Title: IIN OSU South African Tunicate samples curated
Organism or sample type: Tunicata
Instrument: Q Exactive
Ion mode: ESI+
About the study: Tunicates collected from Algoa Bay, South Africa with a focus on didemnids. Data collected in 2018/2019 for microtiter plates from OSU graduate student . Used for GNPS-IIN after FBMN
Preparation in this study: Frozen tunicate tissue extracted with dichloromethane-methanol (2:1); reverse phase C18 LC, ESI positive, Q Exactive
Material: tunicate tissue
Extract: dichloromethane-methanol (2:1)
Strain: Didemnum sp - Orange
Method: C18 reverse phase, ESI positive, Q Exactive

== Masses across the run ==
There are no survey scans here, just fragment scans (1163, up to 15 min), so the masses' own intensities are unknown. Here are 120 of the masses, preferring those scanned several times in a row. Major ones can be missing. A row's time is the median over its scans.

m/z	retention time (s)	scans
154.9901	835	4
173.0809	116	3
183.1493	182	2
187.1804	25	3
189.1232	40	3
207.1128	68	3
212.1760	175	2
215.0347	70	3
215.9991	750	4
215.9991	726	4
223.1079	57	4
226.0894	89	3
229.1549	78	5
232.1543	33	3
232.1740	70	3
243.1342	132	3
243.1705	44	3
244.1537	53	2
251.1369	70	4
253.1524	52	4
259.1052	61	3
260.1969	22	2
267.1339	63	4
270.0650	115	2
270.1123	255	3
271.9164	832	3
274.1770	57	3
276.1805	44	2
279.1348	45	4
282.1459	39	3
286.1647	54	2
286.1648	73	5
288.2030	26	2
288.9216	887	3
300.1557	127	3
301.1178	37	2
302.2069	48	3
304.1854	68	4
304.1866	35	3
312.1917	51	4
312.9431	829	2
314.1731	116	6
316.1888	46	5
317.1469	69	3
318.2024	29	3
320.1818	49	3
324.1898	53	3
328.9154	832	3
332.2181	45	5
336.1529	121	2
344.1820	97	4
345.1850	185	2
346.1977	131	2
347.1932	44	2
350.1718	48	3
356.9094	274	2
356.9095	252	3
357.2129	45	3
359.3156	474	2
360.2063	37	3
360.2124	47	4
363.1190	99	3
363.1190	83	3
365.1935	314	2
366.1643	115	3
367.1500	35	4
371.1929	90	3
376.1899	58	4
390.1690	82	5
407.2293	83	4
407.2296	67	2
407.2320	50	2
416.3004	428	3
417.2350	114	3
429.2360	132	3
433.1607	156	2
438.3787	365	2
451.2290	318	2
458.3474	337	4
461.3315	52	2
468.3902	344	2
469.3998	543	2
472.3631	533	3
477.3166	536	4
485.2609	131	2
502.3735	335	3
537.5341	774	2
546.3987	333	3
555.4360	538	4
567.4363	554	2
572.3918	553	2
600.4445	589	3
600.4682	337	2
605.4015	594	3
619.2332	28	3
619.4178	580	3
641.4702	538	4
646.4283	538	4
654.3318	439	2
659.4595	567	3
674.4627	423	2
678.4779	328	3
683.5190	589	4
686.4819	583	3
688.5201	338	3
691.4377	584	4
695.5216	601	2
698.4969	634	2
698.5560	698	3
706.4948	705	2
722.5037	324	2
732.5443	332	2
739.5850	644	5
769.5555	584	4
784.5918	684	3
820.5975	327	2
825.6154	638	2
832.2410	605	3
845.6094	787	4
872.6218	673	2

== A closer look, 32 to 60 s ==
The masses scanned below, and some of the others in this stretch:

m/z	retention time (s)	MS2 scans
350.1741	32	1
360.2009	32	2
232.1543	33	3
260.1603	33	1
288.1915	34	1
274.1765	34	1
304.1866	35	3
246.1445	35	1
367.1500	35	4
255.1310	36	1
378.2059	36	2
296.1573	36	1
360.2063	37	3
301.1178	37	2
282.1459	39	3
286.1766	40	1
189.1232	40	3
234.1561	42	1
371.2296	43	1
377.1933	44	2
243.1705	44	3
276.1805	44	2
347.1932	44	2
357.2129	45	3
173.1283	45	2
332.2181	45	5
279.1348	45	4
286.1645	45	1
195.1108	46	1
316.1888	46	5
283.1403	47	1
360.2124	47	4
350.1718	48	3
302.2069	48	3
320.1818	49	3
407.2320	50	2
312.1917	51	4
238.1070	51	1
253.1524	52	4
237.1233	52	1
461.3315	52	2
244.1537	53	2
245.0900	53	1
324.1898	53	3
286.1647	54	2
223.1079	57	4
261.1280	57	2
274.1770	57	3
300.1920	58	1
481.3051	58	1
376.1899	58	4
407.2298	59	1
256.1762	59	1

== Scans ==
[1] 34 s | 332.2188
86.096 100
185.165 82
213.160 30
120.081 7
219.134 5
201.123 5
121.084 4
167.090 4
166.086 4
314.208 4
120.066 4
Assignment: [M+H]+ of C15H29N3O5; a weak lead is Leu-Val-Thr, CC(C)CC(N)C(=O)NC(C(=O)NC(C(=O)O)C(C)O)C(C)C or something close to it. Confidence 0.50.
Peaks:
- 86.096 C5H12N+
- 120.081 C8H10N+
- 185.165 C10H21N2O+ (loss of C5H9NO4)
- 201.123 C9H17N2O3+ (loss of C6H13NO2)
- 213.160 C11H21N2O2+ (loss of C4H9NO3)
- 219.134 C9H19N2O4+ (loss of C6H11NO)
Ranked candidates for C15H29N3O5 [M+H]+:
- Leu-Val-Thr, CC(C)CC(N)C(=O)NC(C(=O)NC(C(=O)O)C(C)O)C(C)C: 0.09
- Val-Leu-Thr, CC(C)CC(NC(=O)C(N)C(C)C)C(=O)NC(C(=O)O)C(C)O: 0.05
- Ile-Val-Thr, CCC(C)C(N)C(=O)NC(C(=O)NC(C(=O)O)C(C)O)C(C)C: 0.04
- none of these: 0.82

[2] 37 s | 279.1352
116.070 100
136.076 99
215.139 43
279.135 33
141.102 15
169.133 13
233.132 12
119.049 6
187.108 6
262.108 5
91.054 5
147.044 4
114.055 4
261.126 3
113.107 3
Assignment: Likely formula C14H18N2O4 ([M+H]+, ion C14H19N2O4+). Confidence 0.71.
Peaks:
- 91.054 C7H7+ (loss of C7H12N2O4)
- 116.070 C5H10NO2+ (loss of C9H9NO2)
- 119.049 C8H7O+ (loss of C6H12N2O3)
- 136.076 C8H10NO+ (loss of C6H9NO3)
- 141.102 C7H13N2O+ (loss of C7H6O3)
- 147.044 C9H7O2+ (loss of C5H12N2O2)
- 187.108 C8H15N2O3+ (loss of C6H4O)
- 262.108 C14H16NO4+ (loss of NH3)
- 279.135 precursor

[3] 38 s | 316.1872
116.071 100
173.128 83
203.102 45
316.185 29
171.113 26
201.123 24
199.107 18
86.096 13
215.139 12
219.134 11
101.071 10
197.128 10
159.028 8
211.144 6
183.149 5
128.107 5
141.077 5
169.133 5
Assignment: Likely formula C14H25N3O5 ([M+H]+, ion C14H26N3O5+). This scan alone may not settle the call. Confidence 0.92.
Peaks:
- 86.096 C5H12N+
- 101.071 C4H9N2O+
- 116.071 C5H10NO2+
- 128.107 C7H14NO+ (loss of C7H12N2O4)
- 169.133 C9H17N2O+ (loss of C5H9NO4)
- 171.113 C8H15N2O2+ (loss of C6H11NO3)
- 173.128 C8H17N2O2+ (loss of C6H9NO3)
- 183.149 C10H19N2O+ (loss of C4H7NO4)
- 197.128 C10H17N2O2+ (loss of C4H9NO3)
- 199.107 C9H15N2O3+ (loss of C5H11NO2)
- 201.123 C9H17N2O3+ (loss of C5H9NO2)
- 203.102 C8H15N2O4+ (loss of C6H11NO)
- 211.144 C11H19N2O2+ (loss of C3H7NO3)
- 215.139 C10H19N2O3+ (loss of C4H7NO2)
- 219.134 C9H19N2O4+ (loss of C5H7NO)
- 316.185 precursor
Ranked candidates for C14H25N3O5 [M+H]+:
- Thr-Val-Pro, CC(C)C(NC(=O)C(N)C(C)O)C(=O)N1CCCC1C(=O)O: 0.26
- Val-Thr-Pro, CC(C)C(N)C(=O)NC(C(=O)N1CCCC1C(=O)O)C(C)O: 0.04
- Leu-Ser-Pro, CC(C)CC(N)C(=O)NC(CO)C(=O)N1CCCC1C(=O)O: 0.04
- Ser-Leu-Pro, CC(C)CC(NC(=O)C(N)CO)C(=O)N1CCCC1C(=O)O: 0.03
- none of these: 0.63

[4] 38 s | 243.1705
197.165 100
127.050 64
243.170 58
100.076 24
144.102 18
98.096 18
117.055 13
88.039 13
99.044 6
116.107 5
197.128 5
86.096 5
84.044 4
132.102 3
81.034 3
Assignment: Likely formula C12H22N2O3 ([M+H]+, ion C12H23N2O3+). Confidence 0.86.
Peaks:
- 86.096 C5H12N+ (loss of C7H11NO3)
- 88.039 C3H6NO2+ (loss of C9H17NO)
- 98.096 C6H12N+ (loss of C6H11NO3)
- 99.044 C5H7O2+ (loss of C7H16N2O)
- 100.076 C5H10NO+ (loss of C7H13NO2)
- 116.107 C6H14NO+ (loss of C6H9NO2)
- 117.055 C5H9O3+ (loss of C7H14N2)
- 127.050 C5H7N2O2+ (loss of C7H16O)
- 144.102 C7H14NO2+ (loss of C5H9NO)
- 197.128 C10H17N2O2+ (loss of C2H6O)
- 197.165 C11H21N2O+ (loss of CH2O2)
- 243.170 precursor

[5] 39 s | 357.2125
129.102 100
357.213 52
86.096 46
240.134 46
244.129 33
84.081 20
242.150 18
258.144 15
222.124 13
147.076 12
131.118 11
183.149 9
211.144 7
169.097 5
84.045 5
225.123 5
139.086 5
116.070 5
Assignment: Likely formula C16H28N4O5 ([M+H]+, ion C16H29N4O5+). Confidence 0.95.
Peaks:
- 84.045 C4H6NO+
- 84.081 C5H10N+
- 86.096 C5H12N+
- 116.070 C5H10NO2+
- 129.102 C6H13N2O+
- 131.118 C6H15N2O+
- 139.086 C7H11N2O+
- 147.076 C5H11N2O3+
- 169.097 C8H13N2O2+ (loss of C8H16N2O3)
- 183.149 C10H19N2O+ (loss of C6H10N2O4)
- 211.144 C11H19N2O2+ (loss of C5H10N2O3)
- 222.124 C11H16N3O2+ (loss of C5H13NO3)
- 225.123 C11H17N2O3+ (loss of C5H12N2O2)
- 240.134 C11H18N3O3+ (loss of C5H11NO2)
- 242.150 C11H20N3O3+ (loss of C5H9NO2)
- 244.129 C10H18N3O4+ (loss of C6H11NO)
- 258.144 C11H20N3O4+ (loss of C5H9NO)
- 357.213 precursor

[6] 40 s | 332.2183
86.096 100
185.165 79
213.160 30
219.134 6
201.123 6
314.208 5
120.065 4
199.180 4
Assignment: [M+H]+ of C15H29N3O5; a weak lead is Leu-Val-Thr, CC(C)CC(N)C(=O)NC(C(=O)NC(C(=O)O)C(C)O)C(C)C or something close to it. Confidence 0.51.
Peaks:
- 86.096 C5H12N+
- 120.065 C4H10NO3+
- 185.165 C10H21N2O+ (loss of C5H9NO4)
- 199.180 C11H23N2O+ (loss of C4H7NO4)
- 201.123 C9H17N2O3+ (loss of C6H13NO2)
- 213.160 C11H21N2O2+ (loss of C4H9NO3)
- 219.134 C9H19N2O4+ (loss of C6H11NO)
- 314.208 C15H28N3O4+ (loss of H2O)
Ranked candidates for C15H29N3O5 [M+H]+:
- Leu-Val-Thr, CC(C)CC(N)C(=O)NC(C(=O)NC(C(=O)O)C(C)O)C(C)C: 0.09
- Val-Leu-Thr, CC(C)CC(NC(=O)C(N)C(C)C)C(=O)NC(C(=O)O)C(C)O: 0.05
- Ile-Val-Thr, CCC(C)C(N)C(=O)NC(C(=O)NC(C(=O)O)C(C)O)C(C)C: 0.04
- none of these: 0.82

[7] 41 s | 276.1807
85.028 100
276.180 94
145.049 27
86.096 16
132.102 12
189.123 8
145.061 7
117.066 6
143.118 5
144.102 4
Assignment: Fragments are those of a acylcarnitine. Mass fits CAR 6:0;O, C13H25NO5, as [M+H]+.
Peaks:
- 85.028 C4H5O2+ (loss of C9H21NO3)
- 86.096 C5H12N+ (loss of C8H14O5)
- 132.102 C6H14NO2+ (loss of C7H12O3)
- 144.102 C7H14NO2+ (loss of C6H12O3)
- 145.049 C6H9O4+ (loss of C7H17NO)
- 276.180 precursor

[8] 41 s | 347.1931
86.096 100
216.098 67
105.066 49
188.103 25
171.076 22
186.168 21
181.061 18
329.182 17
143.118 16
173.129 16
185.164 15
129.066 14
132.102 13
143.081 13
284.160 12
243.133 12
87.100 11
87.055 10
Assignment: Likely formula C14H26N4O6 ([M+H]+, ion C14H27N4O6+). Confidence 0.94.
Peaks:
- 86.096 C5H12N+
- 87.055 C3H7N2O+
- 105.066 C3H9N2O2+
- 129.066 C5H9N2O2+
- 132.102 C6H14NO2+
- 143.081 C6H11N2O2+
- 143.118 C7H15N2O+
- 171.076 C7H11N2O3+ (loss of C7H16N2O3)
- 173.129 C8H17N2O2+ (loss of C6H10N2O4)
- 181.061 C8H9N2O3+
- 185.164 C10H21N2O+ (loss of C4H6N2O5)
- 188.103 C7H14N3O3+ (loss of C7H13NO3)
- 216.098 C8H14N3O4+ (loss of C6H13NO2)
- 243.133 C11H19N2O4+ (loss of C3H8N2O2)
- 284.160 C13H22N3O4+ (loss of CH5NO2)
- 329.182 C14H25N4O5+ (loss of H2O)

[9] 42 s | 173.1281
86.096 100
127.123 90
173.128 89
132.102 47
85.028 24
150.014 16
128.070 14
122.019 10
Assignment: Composition C8H17N2O2+; not identified further. Confidence 1.00.
Peaks:
- 85.028 C4H5O2+ (loss of C4H12N2)
- 86.096 C5H12N+ (loss of C3H5NO2)
- 127.123 C7H15N2+ (loss of CH2O2)
- 128.070 C6H10NO2+ (loss of C2H7N)
- 132.102 C6H14NO2+ (loss of C2H3N)
- 173.128 precursor

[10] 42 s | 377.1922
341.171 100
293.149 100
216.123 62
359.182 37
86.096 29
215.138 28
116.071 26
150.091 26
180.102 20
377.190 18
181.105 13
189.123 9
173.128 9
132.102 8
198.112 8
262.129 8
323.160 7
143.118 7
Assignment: Likely formula C16H28N2O8 ([M+H]+, ion C16H29N2O8+). Confidence 0.88.
Peaks:
- 86.096 C5H12N+
- 116.071 C5H10NO2+
- 132.102 C6H14NO2+
- 143.118 C7H15N2O+
- 150.091 C9H12NO+
- 173.128 C8H17N2O2+
- 180.102 C10H14NO2+ (loss of C6H15NO6)
- 189.123 C8H17N2O3+ (loss of C8H12O5)
- 198.112 C10H16NO3+ (loss of C6H13NO5)
- 215.138 C10H19N2O3+ (loss of C6H10O5)
- 216.123 C10H18NO4+ (loss of C6H11NO4)
- 262.129 C11H20NO6+ (loss of C5H9NO2)
- 293.149 C15H21N2O4+
- 323.160 C16H23N2O5+ (loss of 3 H2O)
- 341.171 C16H25N2O6+ (loss of 2 H2O)
- 359.182 C16H27N2O7+ (loss of H2O)
- 377.190 precursor
Ranked candidates for C16H28N2O8 [M+H]+:
- CC(C)C(NCC(=O)C(O)C(O)C(O)CO)C(=O)N1CCCC1C(=O)O (in silico): 0.09
- CC(C)C(NCC1(O)OC(CO)C(O)C1O)C(=O)N1CCCC1C(=O)O (in silico): 0.05
- none of these: 0.86

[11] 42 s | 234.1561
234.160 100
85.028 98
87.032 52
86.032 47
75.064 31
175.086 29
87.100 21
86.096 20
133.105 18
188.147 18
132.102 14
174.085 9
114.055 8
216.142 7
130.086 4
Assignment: Fragments with one fitting formula: 86.096 C5H12N+. Possible markers: 86.096 (leucine or isoleucine immonium). Formula: undetermined. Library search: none.

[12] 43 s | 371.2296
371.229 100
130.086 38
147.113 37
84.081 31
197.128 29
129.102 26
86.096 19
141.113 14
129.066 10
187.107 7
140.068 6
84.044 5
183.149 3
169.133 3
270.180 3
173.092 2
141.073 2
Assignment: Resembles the [M+H]+ spectrum of PyroGlu-Pro-Lys (NCCCCC(NC(=O)C1CCCN1C(=O)C1CCC(=O)N1)C(=O)O, m/z 355.1976); the precursor differs by +CH4. Ion C17H31N4O5+, neutral C17H30N4O5. The link is tentative.
Peaks:
- 84.044 C4H6NO+
- 84.081 C5H10N+
- 86.096 C5H12N+
- 129.102 C6H13N2O+
- 130.086 C6H12NO2+
- 147.113 C6H15N2O2+
- 183.149 C10H19N2O+ (loss of C7H12N2O4)
- 197.128 C10H17N2O2+ (loss of C7H14N2O3)
- 371.229 precursor

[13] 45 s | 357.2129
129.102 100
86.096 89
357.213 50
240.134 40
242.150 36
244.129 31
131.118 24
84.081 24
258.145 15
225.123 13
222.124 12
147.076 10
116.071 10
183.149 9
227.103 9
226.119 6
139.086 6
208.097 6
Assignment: Likely formula C16H28N4O5 ([M+H]+, ion C16H29N4O5+). Confidence 0.93.
Peaks:
- 84.081 C5H10N+
- 86.096 C5H12N+
- 116.071 C5H10NO2+
- 129.102 C6H13N2O+
- 131.118 C6H15N2O+
- 139.086 C7H11N2O+
- 147.076 C5H11N2O3+
- 183.149 C10H19N2O+ (loss of C6H10N2O4)
- 208.097 C11H14NO3+ (loss of C5H15N3O2)
- 222.124 C11H16N3O2+ (loss of C5H13NO3)
- 225.123 C11H17N2O3+ (loss of C5H12N2O2)
- 226.119 C10H16N3O3+ (loss of C6H13NO2)
- 227.103 C10H15N2O4+ (loss of C6H14N2O)
- 240.134 C11H18N3O3+ (loss of C5H11NO2)
- 242.150 C11H20N3O3+ (loss of C5H9NO2)
- 244.129 C10H18N3O4+ (loss of C6H11NO)
- 258.145 C11H20N3O4+ (loss of C5H9NO)
- 357.213 precursor

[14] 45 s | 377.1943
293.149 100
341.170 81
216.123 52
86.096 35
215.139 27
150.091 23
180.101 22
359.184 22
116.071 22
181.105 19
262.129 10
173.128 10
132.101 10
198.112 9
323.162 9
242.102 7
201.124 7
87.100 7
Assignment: Likely formula C16H28N2O8 ([M+H]+, ion C16H29N2O8+). Confidence 0.87. Class: Carboxylic acids and derivatives.
Peaks:
- 86.096 C5H12N+
- 116.071 C5H10NO2+
- 132.101 C6H14NO2+
- 150.091 C9H12NO+
- 173.128 C8H17N2O2+
- 180.101 C10H14NO2+ (loss of C6H15NO6)
- 198.112 C10H16NO3+ (loss of C6H13NO5)
- 201.124 C9H17N2O3+ (loss of C7H12O5)
- 215.139 C10H19N2O3+ (loss of C6H10O5)
- 216.123 C10H18NO4+ (loss of C6H11NO4)
- 242.102 C11H16NO5+ (loss of C5H13NO3)
- 262.129 C11H20NO6+ (loss of C5H9NO2)
- 293.149 C15H21N2O4+
- 323.162 C16H23N2O5+ (loss of 3 H2O)
- 341.170 C16H25N2O6+ (loss of 2 H2O)
Ranked candidates for C16H28N2O8 [M+H]+:
- CC(C)C(NCC(=O)C(O)C(O)C(O)CO)C(=O)N1CCCC1C(=O)O (in silico): 0.09
- CC(C)C(NCC1(O)OC(CO)C(O)C1O)C(=O)N1CCCC1C(=O)O (in silico): 0.05
- none of these: 0.86

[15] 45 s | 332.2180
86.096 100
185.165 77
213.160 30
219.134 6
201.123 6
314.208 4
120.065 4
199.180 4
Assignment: [M+H]+ of C15H29N3O5; a weak lead is Leu-Val-Thr, CC(C)CC(N)C(=O)NC(C(=O)NC(C(=O)O)C(C)O)C(C)C or something close to it. Confidence 0.50.
Peaks:
- 86.096 C5H12N+
- 120.065 C4H10NO3+
- 185.165 C10H21N2O+ (loss of C5H9NO4)
- 201.123 C9H17N2O3+ (loss of C6H13NO2)
- 213.160 C11H21N2O2+ (loss of C4H9NO3)
- 219.134 C9H19N2O4+ (loss of C6H11NO)
- 314.208 C15H28N3O4+ (loss of H2O)
Ranked candidates for C15H29N3O5 [M+H]+:
- Leu-Val-Thr, CC(C)CC(N)C(=O)NC(C(=O)NC(C(=O)O)C(C)O)C(C)C: 0.09
- Val-Leu-Thr, CC(C)CC(NC(=O)C(N)C(C)C)C(=O)NC(C(=O)O)C(C)O: 0.05
- Ile-Val-Thr, CCC(C)C(N)C(=O)NC(C(=O)NC(C(=O)O)C(C)O)C(C)C: 0.04
- none of these: 0.82

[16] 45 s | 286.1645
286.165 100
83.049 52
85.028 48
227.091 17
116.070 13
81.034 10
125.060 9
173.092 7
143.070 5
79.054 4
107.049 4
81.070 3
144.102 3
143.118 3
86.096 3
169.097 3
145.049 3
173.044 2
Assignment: Lipid: CAR 7:2;O (C14H23NO5, [M+H]+).
Peaks:
- 79.054 C6H7+
- 81.034 C5H5O+
- 81.070 C6H9+
- 83.049 C5H7O+
- 85.028 C4H5O2+
- 86.096 C5H12N+
- 107.049 C7H7O+ (loss of C7H17NO4)
- 116.070 C5H10NO2+ (loss of C9H14O3)
- 125.060 C7H9O2+ (loss of C7H15NO3)
- 143.070 C7H11O3+ (loss of C7H13NO2)
- 144.102 C7H14NO2+ (loss of C7H10O3)
- 145.049 C6H9O4+ (loss of C8H15NO)
- 173.044 C7H9O5+ (loss of C7H15N)
- 227.091 C11H15O5+ (loss of C3H9N)
- 286.165 precursor

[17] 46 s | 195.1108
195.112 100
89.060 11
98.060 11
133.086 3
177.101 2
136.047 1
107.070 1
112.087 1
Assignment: The ion at 98.060 would be the monomer if this is a proton-bound dimer. Losses from the precursor: H2O to 177.101. Fragments with one fitting formula: 89.060 C4H9O2+. Possible markers: 89.060 (polyethylene glycol unit). Formula: undetermined. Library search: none.

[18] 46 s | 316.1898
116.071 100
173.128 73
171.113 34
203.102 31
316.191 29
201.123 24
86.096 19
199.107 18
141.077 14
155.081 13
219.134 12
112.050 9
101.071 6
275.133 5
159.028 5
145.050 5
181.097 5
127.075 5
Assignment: Fragments with one fitting formula: 116.071 C5H10NO2+, 101.071 C4H9N2O+, 86.096 C5H12N+. Possible markers: 86.096 (leucine or isoleucine immonium). Formula: undetermined. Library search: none.

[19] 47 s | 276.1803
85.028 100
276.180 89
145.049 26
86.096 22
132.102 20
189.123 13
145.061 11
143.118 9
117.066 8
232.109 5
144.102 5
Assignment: [M+H]+ of CAR 6:0;O, C13H25NO5 (rule-based lipid annotation).
Peaks:
- 85.028 C4H5O2+ (loss of C9H21NO3)
- 86.096 C5H12N+ (loss of C8H14O5)
- 132.102 C6H14NO2+ (loss of C7H12O3)
- 144.102 C7H14NO2+ (loss of C6H12O3)
- 145.049 C6H9O4+ (loss of C7H17NO)
- 276.180 precursor

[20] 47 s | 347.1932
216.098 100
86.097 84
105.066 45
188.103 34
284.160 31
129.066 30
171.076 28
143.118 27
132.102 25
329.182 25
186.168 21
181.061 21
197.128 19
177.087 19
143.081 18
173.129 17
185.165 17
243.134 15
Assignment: Likely formula C14H26N4O6 ([M+H]+, ion C14H27N4O6+). Confidence 0.95.
Peaks:
- 86.097 C5H12N+
- 105.066 C3H9N2O2+
- 129.066 C5H9N2O2+
- 132.102 C6H14NO2+
- 143.081 C6H11N2O2+
- 143.118 C7H15N2O+
- 171.076 C7H11N2O3+ (loss of C7H16N2O3)
- 173.129 C8H17N2O2+ (loss of C6H10N2O4)
- 177.087 C6H13N2O4+ (loss of C8H14N2O2)
- 181.061 C8H9N2O3+
- 185.165 C10H21N2O+ (loss of C4H6N2O5)
- 188.103 C7H14N3O3+ (loss of C7H13NO3)
- 197.128 C10H17N2O2+ (loss of C4H10N2O4)
- 216.098 C8H14N3O4+ (loss of C6H13NO2)
- 243.134 C11H19N2O4+ (loss of C3H8N2O2)
- 284.160 C13H22N3O4+ (loss of CH5NO2)
- 329.182 C14H25N4O5+ (loss of H2O)

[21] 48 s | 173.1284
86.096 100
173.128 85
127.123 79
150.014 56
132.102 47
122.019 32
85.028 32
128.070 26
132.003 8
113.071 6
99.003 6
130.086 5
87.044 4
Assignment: Composition C8H17N2O2+; not identified further. Confidence 1.00.
Peaks:
- 85.028 C4H5O2+ (loss of C4H12N2)
- 86.096 C5H12N+ (loss of C3H5NO2)
- 113.071 C5H9N2O+ (loss of C3H8O)
- 127.123 C7H15N2+ (loss of CH2O2)
- 128.070 C6H10NO2+ (loss of C2H7N)
- 130.086 C6H12NO2+ (loss of C2H5N)
- 132.102 C6H14NO2+ (loss of C2H3N)
- 173.128 precursor

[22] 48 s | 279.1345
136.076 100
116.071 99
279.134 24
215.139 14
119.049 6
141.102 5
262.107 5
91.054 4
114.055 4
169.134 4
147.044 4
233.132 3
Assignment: Level 2: tyrosyl-proline | C14H18N2O4 | [M+H]+ | NC(Cc1ccc(O)cc1)C(=O)N1CCCC1C(=O)O.
Peaks:
- 91.054 C7H7+ benzyl/tropylium
- 114.055 C5H8NO2+ (loss of C9H11NO2)
- 116.071 C5H10NO2+ (loss of C9H9NO2)
- 119.049 C8H7O+ (loss of C6H12N2O3)
- 136.076 C8H10NO+ tyrosine immonium
- 147.044 C9H7O2+ (loss of C5H12N2O2)
- 262.107 C14H16NO4+ (loss of NH3)
- 279.134 precursor

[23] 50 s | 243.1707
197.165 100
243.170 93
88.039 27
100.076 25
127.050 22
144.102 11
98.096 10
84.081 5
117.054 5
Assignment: Likely formula C12H22N2O3 ([M+H]+, ion C12H23N2O3+). Confidence 0.85.
Peaks:
- 84.081 C5H10N+ (loss of C7H13NO3)
- 88.039 C3H6NO2+ (loss of C9H17NO)
- 98.096 C6H12N+ (loss of C6H11NO3)
- 100.076 C5H10NO+ (loss of C7H13NO2)
- 117.054 C5H9O3+ (loss of C7H14N2)
- 127.050 C5H7N2O2+ (loss of C7H16O)
- 144.102 C7H14NO2+ (loss of C5H9NO)
- 197.165 C11H21N2O+ (loss of CH2O2)
- 243.170 precursor

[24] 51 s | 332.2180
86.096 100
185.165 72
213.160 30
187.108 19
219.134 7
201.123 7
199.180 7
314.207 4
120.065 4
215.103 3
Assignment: [M+H]+ of C15H29N3O5; a weak lead is Leu-Val-Thr, CC(C)CC(N)C(=O)NC(C(=O)NC(C(=O)O)C(C)O)C(C)C or something close to it. Confidence 0.50. Class: Polypeptides.
Peaks:
- 86.096 C5H12N+
- 185.165 C10H21N2O+ (loss of C5H9NO4)
- 187.108 C8H15N2O3+ (loss of C7H15NO2)
- 199.180 C11H23N2O+ (loss of C4H7NO4)
- 201.123 C9H17N2O3+ (loss of C6H13NO2)
- 213.160 C11H21N2O2+ (loss of C4H9NO3)
- 219.134 C9H19N2O4+ (loss of C6H11NO)
- 314.207 C15H28N3O4+ (loss of H2O)
Ranked candidates for C15H29N3O5 [M+H]+:
- Leu-Val-Thr, CC(C)CC(N)C(=O)NC(C(=O)NC(C(=O)O)C(C)O)C(C)C: 0.09
- Val-Leu-Thr, CC(C)CC(NC(=O)C(N)C(C)C)C(=O)NC(C(=O)O)C(C)O: 0.05
- Ile-Val-Thr, CCC(C)C(N)C(=O)NC(C(=O)NC(C(=O)O)C(C)O)C(C)C: 0.04
- none of these: 0.82

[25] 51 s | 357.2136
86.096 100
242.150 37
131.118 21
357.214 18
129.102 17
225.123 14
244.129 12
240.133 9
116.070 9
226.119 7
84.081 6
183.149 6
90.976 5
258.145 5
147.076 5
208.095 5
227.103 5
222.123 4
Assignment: Composition C16H29N4O5+; not identified further. Another ion of the same compound would help confirm this. Confidence 0.94.
Peaks:
- 84.081 C5H10N+
- 86.096 C5H12N+
- 116.070 C5H10NO2+
- 129.102 C6H13N2O+
- 131.118 C6H15N2O+
- 147.076 C5H11N2O3+
- 183.149 C10H19N2O+ (loss of C6H10N2O4)
- 222.123 C11H16N3O2+ (loss of C5H13NO3)
- 225.123 C11H17N2O3+ (loss of C5H12N2O2)
- 226.119 C10H16N3O3+ (loss of C6H13NO2)
- 227.103 C10H15N2O4+ (loss of C6H14N2O)
- 240.133 C11H18N3O3+ (loss of C5H11NO2)
- 242.150 C11H20N3O3+ (loss of C5H9NO2)
- 244.129 C10H18N3O4+ (loss of C6H11NO)
- 258.145 C11H20N3O4+ (loss of C5H9NO)
- 357.214 precursor

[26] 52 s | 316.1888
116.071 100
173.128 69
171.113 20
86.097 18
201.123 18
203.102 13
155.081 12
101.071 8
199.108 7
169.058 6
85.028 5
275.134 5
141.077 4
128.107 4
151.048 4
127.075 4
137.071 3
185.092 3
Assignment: Likely formula C14H25N3O5 ([M+H]+, ion C14H26N3O5+). Confidence 0.94. Class: Carboxylic acids and derivatives.
Peaks:
- 85.028 C4H5O2+
- 86.097 C5H12N+
- 101.071 C4H9N2O+
- 116.071 C5H10NO2+
- 155.081 C7H11N2O2+ (loss of C7H15NO3)
- 171.113 C8H15N2O2+ (loss of C6H11NO3)
- 173.128 C8H17N2O2+ (loss of C6H9NO3)
- 199.108 C9H15N2O3+ (loss of C5H11NO2)
- 201.123 C9H17N2O3+ (loss of C5H9NO2)
- 203.102 C8H15N2O4+ (loss of C6H11NO)
Ranked candidates for C14H25N3O5 [M+H]+:
- Thr-Val-Pro, CC(C)C(NC(=O)C(N)C(C)O)C(=O)N1CCCC1C(=O)O: 0.29
- Val-Thr-Pro, CC(C)C(N)C(=O)NC(C(=O)N1CCCC1C(=O)O)C(C)O: 0.05
- Leu-Ser-Pro, CC(C)CC(N)C(=O)NC(CO)C(=O)N1CCCC1C(=O)O: 0.04
- Ser-Leu-Pro, CC(C)CC(NC(=O)C(N)CO)C(=O)N1CCCC1C(=O)O: 0.04
- none of these: 0.58

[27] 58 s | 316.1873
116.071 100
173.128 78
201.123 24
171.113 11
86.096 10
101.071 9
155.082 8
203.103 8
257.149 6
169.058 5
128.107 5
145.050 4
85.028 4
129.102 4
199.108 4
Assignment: Likely formula C14H25N3O5 ([M+H]+, ion C14H26N3O5+). Confidence 0.96. Class: Carboxylic acids and derivatives.
Peaks:
- 85.028 C4H5O2+
- 86.096 C5H12N+
- 101.071 C4H9N2O+
- 116.071 C5H10NO2+
- 128.107 C7H14NO+ (loss of C7H12N2O4)
- 129.102 C6H13N2O+ (loss of C8H13NO4)
- 145.050 C6H9O4+ (loss of C8H17N3O)
- 155.082 C7H11N2O2+ (loss of C7H15NO3)
- 171.113 C8H15N2O2+ (loss of C6H11NO3)
- 173.128 C8H17N2O2+ (loss of C6H9NO3)
- 201.123 C9H17N2O3+ (loss of C5H9NO2)
- 203.103 C8H15N2O4+ (loss of C6H11NO)
- 257.149 C12H21N2O4+ (loss of C2H5NO)
Ranked candidates for C14H25N3O5 [M+H]+:
- Thr-Val-Pro, CC(C)C(NC(=O)C(N)C(C)O)C(=O)N1CCCC1C(=O)O: 0.29
- Val-Thr-Pro, CC(C)C(N)C(=O)NC(C(=O)N1CCCC1C(=O)O)C(C)O: 0.05
- Leu-Ser-Pro, CC(C)CC(N)C(=O)NC(CO)C(=O)N1CCCC1C(=O)O: 0.04
- Ser-Leu-Pro, CC(C)CC(NC(=O)C(N)CO)C(=O)N1CCCC1C(=O)O: 0.04
- none of these: 0.58

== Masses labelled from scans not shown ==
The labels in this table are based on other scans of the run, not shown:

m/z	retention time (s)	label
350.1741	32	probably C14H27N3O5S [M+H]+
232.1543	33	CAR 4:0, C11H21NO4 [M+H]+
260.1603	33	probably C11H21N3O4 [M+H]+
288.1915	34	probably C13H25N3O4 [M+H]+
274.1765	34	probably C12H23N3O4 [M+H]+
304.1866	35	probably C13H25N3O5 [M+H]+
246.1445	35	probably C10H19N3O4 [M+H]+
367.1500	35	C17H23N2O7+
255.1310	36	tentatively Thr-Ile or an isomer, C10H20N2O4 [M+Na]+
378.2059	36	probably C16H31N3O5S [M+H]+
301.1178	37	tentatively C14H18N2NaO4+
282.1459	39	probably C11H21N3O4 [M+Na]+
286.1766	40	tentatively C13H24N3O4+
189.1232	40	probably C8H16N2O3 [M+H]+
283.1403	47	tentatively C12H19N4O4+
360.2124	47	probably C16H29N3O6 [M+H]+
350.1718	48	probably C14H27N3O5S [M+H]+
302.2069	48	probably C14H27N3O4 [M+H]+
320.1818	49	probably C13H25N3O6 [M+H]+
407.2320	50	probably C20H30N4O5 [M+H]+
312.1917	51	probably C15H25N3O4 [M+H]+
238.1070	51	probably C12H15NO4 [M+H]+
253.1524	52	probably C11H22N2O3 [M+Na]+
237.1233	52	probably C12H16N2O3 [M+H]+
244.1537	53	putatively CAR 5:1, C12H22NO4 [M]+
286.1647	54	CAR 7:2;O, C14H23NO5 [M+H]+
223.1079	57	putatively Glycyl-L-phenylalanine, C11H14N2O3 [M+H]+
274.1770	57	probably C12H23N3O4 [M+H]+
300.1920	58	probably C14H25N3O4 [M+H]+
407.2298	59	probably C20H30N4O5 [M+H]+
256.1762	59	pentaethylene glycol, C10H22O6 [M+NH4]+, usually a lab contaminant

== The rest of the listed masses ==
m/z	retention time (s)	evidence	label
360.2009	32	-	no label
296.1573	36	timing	probably [M+Na]+ of the molecule that gives 274.1765 (C12H23N3O4)
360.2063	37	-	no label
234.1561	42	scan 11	no label
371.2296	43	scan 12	probably C17H30N4O5 [M+H]+
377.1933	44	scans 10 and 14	probably C16H28N2O8 [M+H]+
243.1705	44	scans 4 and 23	probably C12H22N2O3 [M+H]+
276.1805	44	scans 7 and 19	CAR 6:0;O, C13H25NO5 [M+H]+
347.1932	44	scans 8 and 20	probably C14H26N4O6 [M+H]+
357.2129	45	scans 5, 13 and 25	probably C16H28N4O5 [M+H]+
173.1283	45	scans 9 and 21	C8H17N2O2+
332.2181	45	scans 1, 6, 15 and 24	tentatively Leu-Val-Thr or an isomer, C15H29N3O5 [M+H]+
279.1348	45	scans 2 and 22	putatively tyrosyl-proline, C14H18N2O4 [M+H]+
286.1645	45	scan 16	CAR 7:2;O, C14H23NO5 [M+H]+
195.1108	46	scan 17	no label
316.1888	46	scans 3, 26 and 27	probably C14H25N3O5 [M+H]+
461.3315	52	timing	probably [2M+H]+ of the molecule that gives 253.1524 (C11H22N2O3)
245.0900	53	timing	probably [M+Na]+ of the molecule that gives 223.1079 (putatively Glycyl-L-phenylalanine)
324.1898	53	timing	probably [M+Na]+ of the molecule that gives 302.2069 (C14H27N3O4)
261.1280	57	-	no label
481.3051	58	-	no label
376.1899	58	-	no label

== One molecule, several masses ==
- At 34 s, 2 masses probably come from one molecule, C12H23N3O4: 274.1765 [M+H]+ and 296.1573 [M+Na]+.
- At 48 s, 2 masses probably come from one molecule, C14H27N3O4: 302.2069 [M+H]+ and 324.1898 [M+Na]+.
- At 52 s, 2 masses probably come from one molecule, C11H22N2O3: 253.1524 [M+Na]+ and 461.3315 [2M+H]+.
- At 57 s, 2 masses probably come from one molecule, putatively Glycyl-L-phenylalanine (C11H14N2O3): 223.1079 [M+H]+ and 245.0900 [M+Na]+.